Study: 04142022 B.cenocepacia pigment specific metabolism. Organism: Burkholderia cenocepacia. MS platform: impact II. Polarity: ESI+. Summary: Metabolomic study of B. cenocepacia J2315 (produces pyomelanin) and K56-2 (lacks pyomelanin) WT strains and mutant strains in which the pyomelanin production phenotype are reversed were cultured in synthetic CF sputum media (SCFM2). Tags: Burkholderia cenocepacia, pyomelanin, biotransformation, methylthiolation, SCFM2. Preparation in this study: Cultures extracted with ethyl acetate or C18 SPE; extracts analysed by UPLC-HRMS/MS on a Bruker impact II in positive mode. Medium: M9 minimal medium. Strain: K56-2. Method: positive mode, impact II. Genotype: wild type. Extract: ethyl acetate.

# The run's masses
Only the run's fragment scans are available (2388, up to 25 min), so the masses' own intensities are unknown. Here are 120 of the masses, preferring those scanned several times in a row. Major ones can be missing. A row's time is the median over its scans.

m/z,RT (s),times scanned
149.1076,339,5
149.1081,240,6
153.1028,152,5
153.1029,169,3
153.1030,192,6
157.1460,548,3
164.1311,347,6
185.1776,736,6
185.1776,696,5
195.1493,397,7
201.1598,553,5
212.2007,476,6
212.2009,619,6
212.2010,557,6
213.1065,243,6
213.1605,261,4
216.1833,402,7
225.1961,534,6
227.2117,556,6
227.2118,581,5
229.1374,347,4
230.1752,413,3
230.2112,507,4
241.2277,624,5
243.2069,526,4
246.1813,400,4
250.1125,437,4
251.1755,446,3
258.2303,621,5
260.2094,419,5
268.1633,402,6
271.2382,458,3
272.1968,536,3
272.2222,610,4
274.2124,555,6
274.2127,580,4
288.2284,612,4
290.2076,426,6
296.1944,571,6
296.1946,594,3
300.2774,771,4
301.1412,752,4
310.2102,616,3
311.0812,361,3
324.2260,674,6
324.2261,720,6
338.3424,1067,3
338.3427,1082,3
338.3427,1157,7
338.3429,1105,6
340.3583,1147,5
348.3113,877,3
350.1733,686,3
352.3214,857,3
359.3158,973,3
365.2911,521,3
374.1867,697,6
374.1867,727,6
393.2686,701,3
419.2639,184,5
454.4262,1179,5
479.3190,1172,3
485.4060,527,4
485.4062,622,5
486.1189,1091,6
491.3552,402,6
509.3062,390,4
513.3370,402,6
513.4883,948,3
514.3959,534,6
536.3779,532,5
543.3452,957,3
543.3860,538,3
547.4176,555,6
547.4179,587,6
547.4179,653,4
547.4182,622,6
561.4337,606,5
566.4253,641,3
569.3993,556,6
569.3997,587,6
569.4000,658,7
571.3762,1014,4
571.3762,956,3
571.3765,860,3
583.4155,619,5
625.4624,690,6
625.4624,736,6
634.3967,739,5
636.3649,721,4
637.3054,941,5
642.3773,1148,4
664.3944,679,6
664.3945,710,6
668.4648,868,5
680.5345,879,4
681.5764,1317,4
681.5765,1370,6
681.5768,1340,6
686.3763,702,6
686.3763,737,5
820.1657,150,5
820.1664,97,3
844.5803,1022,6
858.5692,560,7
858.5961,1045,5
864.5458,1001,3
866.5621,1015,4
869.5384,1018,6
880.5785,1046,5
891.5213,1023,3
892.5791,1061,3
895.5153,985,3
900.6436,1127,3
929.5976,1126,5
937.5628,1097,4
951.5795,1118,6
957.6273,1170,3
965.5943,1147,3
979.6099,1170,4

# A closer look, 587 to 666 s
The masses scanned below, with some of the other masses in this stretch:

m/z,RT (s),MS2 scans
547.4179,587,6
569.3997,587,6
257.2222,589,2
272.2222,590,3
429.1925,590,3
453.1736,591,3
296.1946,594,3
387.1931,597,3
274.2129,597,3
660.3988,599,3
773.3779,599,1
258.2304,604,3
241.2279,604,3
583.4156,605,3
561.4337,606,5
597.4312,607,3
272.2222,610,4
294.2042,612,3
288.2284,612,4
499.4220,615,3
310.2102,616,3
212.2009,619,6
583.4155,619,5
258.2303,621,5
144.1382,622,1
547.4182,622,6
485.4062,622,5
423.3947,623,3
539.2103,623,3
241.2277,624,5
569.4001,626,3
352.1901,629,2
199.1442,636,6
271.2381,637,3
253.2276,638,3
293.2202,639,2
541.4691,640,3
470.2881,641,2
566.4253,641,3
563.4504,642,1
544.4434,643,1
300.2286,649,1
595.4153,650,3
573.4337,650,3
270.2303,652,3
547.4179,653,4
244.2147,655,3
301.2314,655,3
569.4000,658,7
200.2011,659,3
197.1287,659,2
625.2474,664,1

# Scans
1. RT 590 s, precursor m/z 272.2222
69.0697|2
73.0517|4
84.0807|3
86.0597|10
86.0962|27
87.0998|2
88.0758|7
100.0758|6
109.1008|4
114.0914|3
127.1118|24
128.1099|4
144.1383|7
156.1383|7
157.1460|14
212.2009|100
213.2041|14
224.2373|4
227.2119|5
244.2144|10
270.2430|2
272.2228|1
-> C15H30NO3+; most likely C15H29NO3 as [M+H]+. No structure assigned. Confidence 0.97. Likely class: Fatty Acyls.
Peaks: 272.2228 = C15H30NO3+ (precursor); 212.2009 = C13H26NO+ loss of C2H4O2; 156.1383 = C9H18NO+; 144.1383 = C8H18NO+; 127.1118 = C8H15O+; 109.1008 = C8H13+; 100.0758 = C5H10NO+; 88.0758 = C4H10NO+; 86.0962 = C5H12N+; 86.0597 = C4H8NO+

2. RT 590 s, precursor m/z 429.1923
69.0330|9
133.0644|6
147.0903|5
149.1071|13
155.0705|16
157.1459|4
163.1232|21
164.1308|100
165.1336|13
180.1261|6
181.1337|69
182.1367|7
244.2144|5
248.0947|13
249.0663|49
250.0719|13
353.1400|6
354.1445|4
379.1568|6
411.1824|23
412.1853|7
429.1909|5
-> Precursor loses H2O to 411.1824. Candidate ion formulas, none certain: C25H25N4O3+ 0.58. If right, neutral C25H24N4O3, [M+H]+. Assuming C25H25N4O3+: assigned product ions: 411.1824 C25H23N4O2+, 379.1568 C24H19N4O+, 353.1400 C22H17N4O+, 249.0663 C15H9N2O2+, 181.1337 C10H17N2O+, 163.1232 C10H15N2+, 155.0705 C8H11O3+, 149.1071 C9H13N2+, 133.0644 C9H9O+, 69.0330 C4H5O+. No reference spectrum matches.

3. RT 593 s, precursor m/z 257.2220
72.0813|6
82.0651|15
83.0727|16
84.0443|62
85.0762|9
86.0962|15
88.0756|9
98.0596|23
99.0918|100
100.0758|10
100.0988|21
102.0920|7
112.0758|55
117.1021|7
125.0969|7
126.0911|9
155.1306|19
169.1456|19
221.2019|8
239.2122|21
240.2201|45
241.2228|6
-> Precursor loses H2O to 239.2122. Candidate ion formulas, none certain: C14H29N2O2+ 0.88. Assuming C14H29N2O2+: peaks explained: 239.2122 C14H27N2O+, 221.2019 C14H25N2+, 126.0911 C7H12NO+, 125.0969 C8H13O+, 117.1021 C5H13N2O+, 112.0758 C6H10NO+, 102.0920 C5H12NO+, 100.0758 C5H10NO+, 99.0918 C5H11N2+, 98.0596 C5H8NO+, 88.0756 C4H10NO+, 86.0962 C5H12N+, 85.0762 C4H9N2+, 84.0443 C4H6NO+, 82.0651 C5H8N+, 72.0813 C4H10N+. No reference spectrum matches.

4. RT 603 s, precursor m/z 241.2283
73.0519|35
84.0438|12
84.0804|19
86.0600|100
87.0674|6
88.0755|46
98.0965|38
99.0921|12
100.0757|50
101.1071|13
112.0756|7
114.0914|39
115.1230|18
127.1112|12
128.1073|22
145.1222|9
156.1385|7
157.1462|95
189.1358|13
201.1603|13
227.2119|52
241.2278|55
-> Tentative composition C14H29N2O+. Confidence 0.78.
Peaks: 241.2278 = C14H29N2O+ (precursor); 227.2119 = C13H27N2O+ loss of CH2; 156.1385 = C9H18NO+ loss of C5H11N; 128.1073 = C7H14NO+; 127.1112 = C8H15O+; 115.1230 = C6H15N2+; 114.0914 = C6H12NO+; 112.0756 = C6H10NO+; 101.1071 = C5H13N2+; 100.0757 = C5H10NO+; 99.0921 = C5H11N2+; 98.0965 = C6H12N+; 88.0755 = C4H10NO+; 86.0600 = C4H8NO+; 84.0804 = C5H10N+; 84.0438 = C4H6NO+

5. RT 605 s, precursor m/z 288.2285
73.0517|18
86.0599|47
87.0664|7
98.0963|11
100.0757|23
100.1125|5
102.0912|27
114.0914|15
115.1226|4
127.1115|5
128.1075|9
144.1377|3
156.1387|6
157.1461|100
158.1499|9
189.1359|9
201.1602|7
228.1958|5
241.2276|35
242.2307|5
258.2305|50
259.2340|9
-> Level 3: related to the [M+H]+ ion of Fragin, CCCCCCCC(=O)NCC(C(C)C)[N+]([O-])=NO, with +CH2 (+14.0157 Da). That gives C14H29N3O3 ([M+H]+). Suggests one more CH2 (methylated form or homolog).
Peaks: 228.1958 = C13H26NO2+ loss of CH4N2O; 201.1602 = C10H21N2O2+ loss of C4H9NO; 156.1387 = C9H18NO+; 144.1377 = C8H18NO+; 128.1075 = C7H14NO+; 127.1115 = C8H15O+; 115.1226 = C6H15N2+; 114.0914 = C6H12NO+; 102.0912 = C5H12NO+; 100.1125 = C6H14N+; 100.0757 = C5H10NO+; 98.0963 = C6H12N+; 86.0599 = C4H8NO+

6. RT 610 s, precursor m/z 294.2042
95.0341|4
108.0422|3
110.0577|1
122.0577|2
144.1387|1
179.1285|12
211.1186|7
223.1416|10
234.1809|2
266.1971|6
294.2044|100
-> C15H29NNaO3+; most likely C15H29NO3 as [M+Na]+. No structure assigned. Confidence 0.91. Likely class: Fatty Acyls. Another ion of the same compound would help confirm this.
Peaks: 294.2044 = C15H29NNaO3+ (precursor); 144.1387 = C8H18NO+; 122.0577 = C5H9NNaO+; 110.0577 = C4H9NNaO+; 108.0422 = C4H7NNaO+

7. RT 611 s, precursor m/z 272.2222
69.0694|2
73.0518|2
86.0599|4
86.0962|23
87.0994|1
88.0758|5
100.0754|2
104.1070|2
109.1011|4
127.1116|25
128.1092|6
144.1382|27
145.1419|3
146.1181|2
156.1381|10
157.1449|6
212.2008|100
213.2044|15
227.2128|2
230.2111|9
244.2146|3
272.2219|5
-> Comes out with scan 6, and the two masses fit one molecule, C15H29NO3, as [M+Na]+ there and [M+H]+ here. So this ion is probably C15H30NO3+.
Peaks: 272.2219 = C15H30NO3+ (precursor); 230.2111 = C13H28NO2+ loss of C2H2O; 212.2008 = C13H26NO+ loss of C2H4O2; 156.1381 = C9H18NO+; 144.1382 = C8H18NO+; 127.1116 = C8H15O+; 88.0758 = C4H10NO+; 86.0962 = C5H12N+; 86.0599 = C4H8NO+

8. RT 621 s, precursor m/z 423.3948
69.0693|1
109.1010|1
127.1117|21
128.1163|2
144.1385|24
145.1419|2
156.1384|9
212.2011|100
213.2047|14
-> Composition C26H51N2O2+; not identified further. Confidence 0.99.
Peaks: 212.2011 = C13H26NO+; 156.1384 = C9H18NO+; 144.1385 = C8H18NO+; 127.1117 = C8H15O+

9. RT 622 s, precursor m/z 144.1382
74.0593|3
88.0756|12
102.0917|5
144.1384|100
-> C8H18NO+; most likely C8H17NO as [M+H]+. No structure assigned. Confidence 0.93.
Peaks: 144.1384 = C8H18NO+ (precursor); 102.0917 = C5H12NO+ loss of C3H6; 88.0756 = C4H10NO+ loss of C4H8; 74.0593 = C3H8NO+ loss of C5H10
Chance of each structure for C8H17NO [M+H]+: 40% Octanamide, CCCCCCCC(N)=O; 4% 6-methylheptanamide, CC(C)CCCCC(N)=O; 56% none of these

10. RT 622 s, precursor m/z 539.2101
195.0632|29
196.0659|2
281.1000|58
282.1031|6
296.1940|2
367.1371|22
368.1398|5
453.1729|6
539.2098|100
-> Composition C24H36NaO12+; not identified further. Confidence 1.00.
Peaks: 539.2098 = C24H36NaO12+ (precursor); 195.0632 = C8H12NaO4+

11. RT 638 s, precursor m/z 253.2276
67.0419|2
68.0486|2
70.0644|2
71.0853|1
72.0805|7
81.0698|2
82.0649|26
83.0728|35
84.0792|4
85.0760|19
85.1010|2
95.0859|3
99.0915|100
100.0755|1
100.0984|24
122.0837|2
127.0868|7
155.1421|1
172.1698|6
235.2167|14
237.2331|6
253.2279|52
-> Tentative composition C15H29N2O+. Confidence 0.88.
Peaks: 253.2279 = C15H29N2O+ (precursor); 235.2167 = C15H27N2+ loss of H2O; 172.1698 = C10H22NO+ loss of C5H7N; 127.0868 = C6H11N2O+; 99.0915 = C5H11N2+; 85.0760 = C4H9N2+; 82.0649 = C5H8N+; 72.0805 = C4H10N+

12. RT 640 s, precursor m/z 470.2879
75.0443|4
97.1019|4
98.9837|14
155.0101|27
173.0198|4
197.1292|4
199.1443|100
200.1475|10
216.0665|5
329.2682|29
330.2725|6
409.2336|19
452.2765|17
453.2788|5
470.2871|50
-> Composition C21H45NO8P+; not identified further. A better scan would help confirm this.

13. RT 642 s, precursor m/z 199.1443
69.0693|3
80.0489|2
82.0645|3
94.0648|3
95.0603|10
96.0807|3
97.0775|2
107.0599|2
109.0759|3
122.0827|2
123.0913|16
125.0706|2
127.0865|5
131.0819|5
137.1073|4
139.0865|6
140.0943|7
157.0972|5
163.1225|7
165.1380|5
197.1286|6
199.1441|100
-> C10H19N2O2+; most likely C10H18N2O2 as [M+H]+. No structure assigned. Confidence 0.84.
Peaks: 199.1441 = C10H19N2O2+ (precursor); 163.1225 = C10H15N2+ loss of 2 H2O; 157.0972 = C7H13N2O2+ loss of C3H6; 139.0865 = C7H11N2O+ loss of C3H8O; 137.1073 = C8H13N2+ loss of C2H6O2; 131.0819 = C5H11N2O2+ loss of C5H8; 127.0865 = C6H11N2O+ loss of C4H8O; 125.0706 = C6H9N2O+ loss of C4H10O; 123.0913 = C7H11N2+ loss of C3H8O2; 109.0759 = C6H9N2+ loss of C4H10O2; 107.0599 = C6H7N2+; 96.0807 = C6H10N+; 95.0603 = C5H7N2+; 94.0648 = C6H8N+; 82.0645 = C5H8N+; 80.0489 = C5H6N+; 69.0693 = C5H9+
Chance of each structure for C10H18N2O2 [M+H]+: 7% Cc1c(C(C)C)n(O)c(C(C)C)[n+]1[O-]; 4% CC1CC(=NO)C(C(C)C)CC1=NO; 89% none of these

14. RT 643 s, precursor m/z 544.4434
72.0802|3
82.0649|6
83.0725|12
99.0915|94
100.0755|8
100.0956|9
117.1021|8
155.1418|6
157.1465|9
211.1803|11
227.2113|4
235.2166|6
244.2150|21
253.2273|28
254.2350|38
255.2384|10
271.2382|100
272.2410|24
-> By mass alone: 117.1021 C5H13N2O+, 99.0915 C5H11N2+, 82.0649 C5H8N+. No confident formula. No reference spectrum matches.

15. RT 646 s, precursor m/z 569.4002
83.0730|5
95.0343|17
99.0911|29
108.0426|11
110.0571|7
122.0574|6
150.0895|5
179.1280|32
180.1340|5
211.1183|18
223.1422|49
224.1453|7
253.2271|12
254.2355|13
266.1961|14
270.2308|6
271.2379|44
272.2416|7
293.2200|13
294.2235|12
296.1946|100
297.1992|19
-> Tentative composition C26H54N6NaO6+. Confidence 0.76.
Peaks: 253.2271 = C15H29N2O+; 223.1422 = C10H20N2NaO2+; 150.0895 = C7H13NNaO+; 122.0574 = C5H9NNaO+; 110.0571 = C4H9NNaO+; 108.0426 = C4H7NNaO+; 99.0911 = C5H11N2+

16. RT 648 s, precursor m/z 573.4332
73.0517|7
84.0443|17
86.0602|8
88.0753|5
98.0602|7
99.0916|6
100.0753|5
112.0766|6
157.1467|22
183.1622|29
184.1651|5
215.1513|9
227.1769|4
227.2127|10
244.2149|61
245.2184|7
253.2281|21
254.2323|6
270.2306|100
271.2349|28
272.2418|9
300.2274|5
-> By mass alone: 112.0766 C6H10NO+, 99.0916 C5H11N2+, 88.0753 C4H10NO+, 86.0602 C4H8NO+, 84.0443 C4H6NO+. Often a marker: 84.0443 (glutamate or glutamine fragment); isomers are possible. No confident formula. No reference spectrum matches.

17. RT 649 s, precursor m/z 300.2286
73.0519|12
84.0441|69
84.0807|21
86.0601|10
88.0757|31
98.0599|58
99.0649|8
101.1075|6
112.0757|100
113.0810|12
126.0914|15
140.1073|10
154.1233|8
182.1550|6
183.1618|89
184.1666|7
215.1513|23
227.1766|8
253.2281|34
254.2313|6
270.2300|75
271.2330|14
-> Level 3: related to the [M+H]+ ion of Fragin, CCCCCCCC(=O)NCC(C(C)C)[N+]([O-])=NO, with +C2H2 (+26.0157 Da). Formula C15H29N3O3, [M+H]+. Most simply C2H2 more (two carbons and a double bond), position undetermined. Treat the relationship as a lead only.
Peaks: 227.1766 = C12H23N2O2+ loss of C3H7NO; 182.1550 = C11H20NO+; 154.1233 = C9H16NO+; 140.1073 = C8H14NO+; 126.0914 = C7H12NO+; 112.0757 = C6H10NO+; 101.1075 = C5H13N2+; 88.0757 = C4H10NO+; 86.0601 = C4H8NO+; 84.0807 = C5H10N+

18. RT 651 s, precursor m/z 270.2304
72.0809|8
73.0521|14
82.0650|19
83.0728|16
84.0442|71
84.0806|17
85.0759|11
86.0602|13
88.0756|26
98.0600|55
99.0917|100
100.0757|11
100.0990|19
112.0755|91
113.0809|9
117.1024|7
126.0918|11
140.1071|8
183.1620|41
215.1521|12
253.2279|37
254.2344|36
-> By mass alone: 117.1024 C5H13N2O+, 99.0917 C5H11N2+, 85.0759 C4H9N2+. No confident formula. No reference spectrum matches.

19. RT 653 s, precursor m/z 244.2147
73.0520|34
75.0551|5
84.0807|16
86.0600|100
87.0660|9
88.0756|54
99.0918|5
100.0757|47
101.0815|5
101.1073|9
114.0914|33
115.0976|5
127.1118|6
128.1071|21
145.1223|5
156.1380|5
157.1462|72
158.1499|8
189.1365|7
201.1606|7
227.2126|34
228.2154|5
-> By mass alone: 101.1073 C5H13N2+, 99.0918 C5H11N2+. Candidate ion formulas, none certain: C11H26N5O+ 0.18. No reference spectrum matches.

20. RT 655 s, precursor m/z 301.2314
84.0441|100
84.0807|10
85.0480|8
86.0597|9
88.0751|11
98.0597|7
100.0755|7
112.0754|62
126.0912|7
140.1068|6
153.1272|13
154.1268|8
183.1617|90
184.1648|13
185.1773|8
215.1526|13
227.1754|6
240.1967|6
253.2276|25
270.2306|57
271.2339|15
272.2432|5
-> Precursor loses CH4S to 253.2276. By mass alone: 88.0751 C4H10NO+, 86.0597 C4H8NO+, 84.0807 C5H10N+, 84.0441 C4H6NO+. Often a marker: 84.0441 (glutamate or glutamine fragment); isomers are possible. No confident formula. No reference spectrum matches.

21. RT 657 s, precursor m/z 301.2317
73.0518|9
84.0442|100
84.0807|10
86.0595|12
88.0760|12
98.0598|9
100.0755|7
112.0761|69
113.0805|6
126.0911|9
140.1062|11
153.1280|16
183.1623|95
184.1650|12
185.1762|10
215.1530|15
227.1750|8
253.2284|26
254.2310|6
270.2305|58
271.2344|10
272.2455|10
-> Precursor loses CH4S to 253.2284. By mass alone: 153.1280 C10H17O+, 112.0761 C6H10NO+, 88.0760 C4H10NO+, 86.0595 C4H8NO+, 84.0807 C5H10N+, 84.0442 C4H6NO+. Often a marker: 84.0442 (glutamate or glutamine fragment); isomers are possible. No confident formula. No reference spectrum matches.

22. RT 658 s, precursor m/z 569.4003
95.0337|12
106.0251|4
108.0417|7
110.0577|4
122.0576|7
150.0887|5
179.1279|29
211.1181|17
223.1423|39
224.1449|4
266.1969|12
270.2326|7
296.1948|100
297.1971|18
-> Tentative composition C26H54N6NaO6+. Confidence 0.76.
Peaks: 223.1423 = C10H20N2NaO2+; 150.0887 = C7H13NNaO+; 122.0576 = C5H9NNaO+; 108.0417 = C4H7NNaO+

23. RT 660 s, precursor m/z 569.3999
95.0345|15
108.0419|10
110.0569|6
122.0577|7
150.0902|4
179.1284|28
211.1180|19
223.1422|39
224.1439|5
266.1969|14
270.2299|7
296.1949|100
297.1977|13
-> Tentative composition C26H54N6NaO6+. Confidence 0.76.
Peaks: 223.1422 = C10H20N2NaO2+; 122.0577 = C5H9NNaO+; 108.0419 = C4H7NNaO+

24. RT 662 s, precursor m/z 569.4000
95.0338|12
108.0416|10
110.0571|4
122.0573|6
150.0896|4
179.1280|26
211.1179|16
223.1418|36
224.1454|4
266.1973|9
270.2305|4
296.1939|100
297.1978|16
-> Tentative composition C26H54N6NaO6+. Confidence 0.76.
Peaks: 223.1418 = C10H20N2NaO2+; 150.0896 = C7H13NNaO+; 122.0573 = C5H9NNaO+; 108.0416 = C4H7NNaO+

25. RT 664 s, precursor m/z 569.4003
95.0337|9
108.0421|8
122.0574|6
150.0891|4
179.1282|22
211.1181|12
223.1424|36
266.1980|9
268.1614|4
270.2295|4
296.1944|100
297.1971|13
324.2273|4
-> Tentative composition C26H54N6NaO6+. Confidence 0.76.
Peaks: 270.2295 = C13H28N5O+; 266.1980 = C13H24N5O+; 223.1424 = C10H20N2NaO2+; 150.0891 = C7H13NNaO+; 122.0574 = C5H9NNaO+; 108.0421 = C4H7NNaO+

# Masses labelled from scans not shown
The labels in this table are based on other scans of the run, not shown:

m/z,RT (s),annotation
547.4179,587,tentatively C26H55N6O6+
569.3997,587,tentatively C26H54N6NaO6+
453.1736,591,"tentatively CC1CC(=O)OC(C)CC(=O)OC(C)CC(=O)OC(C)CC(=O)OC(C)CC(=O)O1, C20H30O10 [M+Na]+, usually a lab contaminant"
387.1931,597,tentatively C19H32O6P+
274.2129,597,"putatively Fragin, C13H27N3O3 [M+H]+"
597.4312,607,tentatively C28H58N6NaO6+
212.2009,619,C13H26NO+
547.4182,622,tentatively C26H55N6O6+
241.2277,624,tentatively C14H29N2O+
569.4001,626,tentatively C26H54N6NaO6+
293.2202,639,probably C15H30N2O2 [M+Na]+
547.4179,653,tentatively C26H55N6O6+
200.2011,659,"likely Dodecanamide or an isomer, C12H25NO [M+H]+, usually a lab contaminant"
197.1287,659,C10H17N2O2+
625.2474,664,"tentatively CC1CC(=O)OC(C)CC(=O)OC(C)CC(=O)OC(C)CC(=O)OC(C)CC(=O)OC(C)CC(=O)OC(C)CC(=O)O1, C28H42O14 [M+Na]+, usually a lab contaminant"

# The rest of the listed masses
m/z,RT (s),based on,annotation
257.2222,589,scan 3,unknown
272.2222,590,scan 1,probably C15H29NO3 [M+H]+
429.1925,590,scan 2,unknown
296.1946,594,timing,probably [M+Na]+ of the molecule that gives 274.2129 (putatively Fragin)
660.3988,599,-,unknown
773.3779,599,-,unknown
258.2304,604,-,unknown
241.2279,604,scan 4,tentatively C14H29N2O+
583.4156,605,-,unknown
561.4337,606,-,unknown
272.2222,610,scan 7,probably C15H29NO3 [M+H]+
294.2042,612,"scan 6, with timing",probably [M+Na]+ of the molecule that gives 272.2222 (C15H29NO3)
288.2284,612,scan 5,probably C14H29N3O3 [M+H]+
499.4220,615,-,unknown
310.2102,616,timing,probably [M+Na]+ of the molecule that gives 288.2284 (C14H29N3O3)
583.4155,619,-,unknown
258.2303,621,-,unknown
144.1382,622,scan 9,probably C8H17NO [M+H]+
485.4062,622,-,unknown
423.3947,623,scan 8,C26H51N2O2+
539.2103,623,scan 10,C24H36NaO12+
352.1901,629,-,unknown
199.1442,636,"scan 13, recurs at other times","probably C10H18N2O2 [M+H]+ (perhaps background, or a peak's tail)"
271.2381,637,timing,probably [M+H]+ of the molecule that gives 293.2202 (C15H30N2O2)
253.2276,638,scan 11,tentatively C15H29N2O+
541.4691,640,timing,probably [2M+H]+ of the molecule that gives 293.2202 (C15H30N2O2)
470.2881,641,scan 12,probably C21H45NO8P+
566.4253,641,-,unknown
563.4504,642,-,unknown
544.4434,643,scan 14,unknown
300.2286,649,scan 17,probably C15H29N3O3 [M+H]+
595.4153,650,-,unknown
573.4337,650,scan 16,unknown
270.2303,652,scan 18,unknown
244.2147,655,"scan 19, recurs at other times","unknown (perhaps background, or a peak's tail)"
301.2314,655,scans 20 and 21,unknown
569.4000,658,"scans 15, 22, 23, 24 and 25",tentatively C26H54N6NaO6+

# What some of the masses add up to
- At 597 s, 2 masses probably come from one molecule, putatively Fragin (C13H27N3O3): 274.2129 [M+H]+ and 296.1946 [M+Na]+.
- At 610 s, 2 masses probably come from one molecule, C15H29NO3: 272.2222 [M+H]+ and 294.2042 [M+Na]+.
- At 612 s, 2 masses probably come from one molecule, C14H29N3O3: 288.2284 [M+H]+ and 310.2102 [M+Na]+.
- At 639 s, 3 masses probably come from one molecule, C15H30N2O2: 293.2202 [M+Na]+, 271.2381 [M+H]+ and 541.4691 [2M+H]+.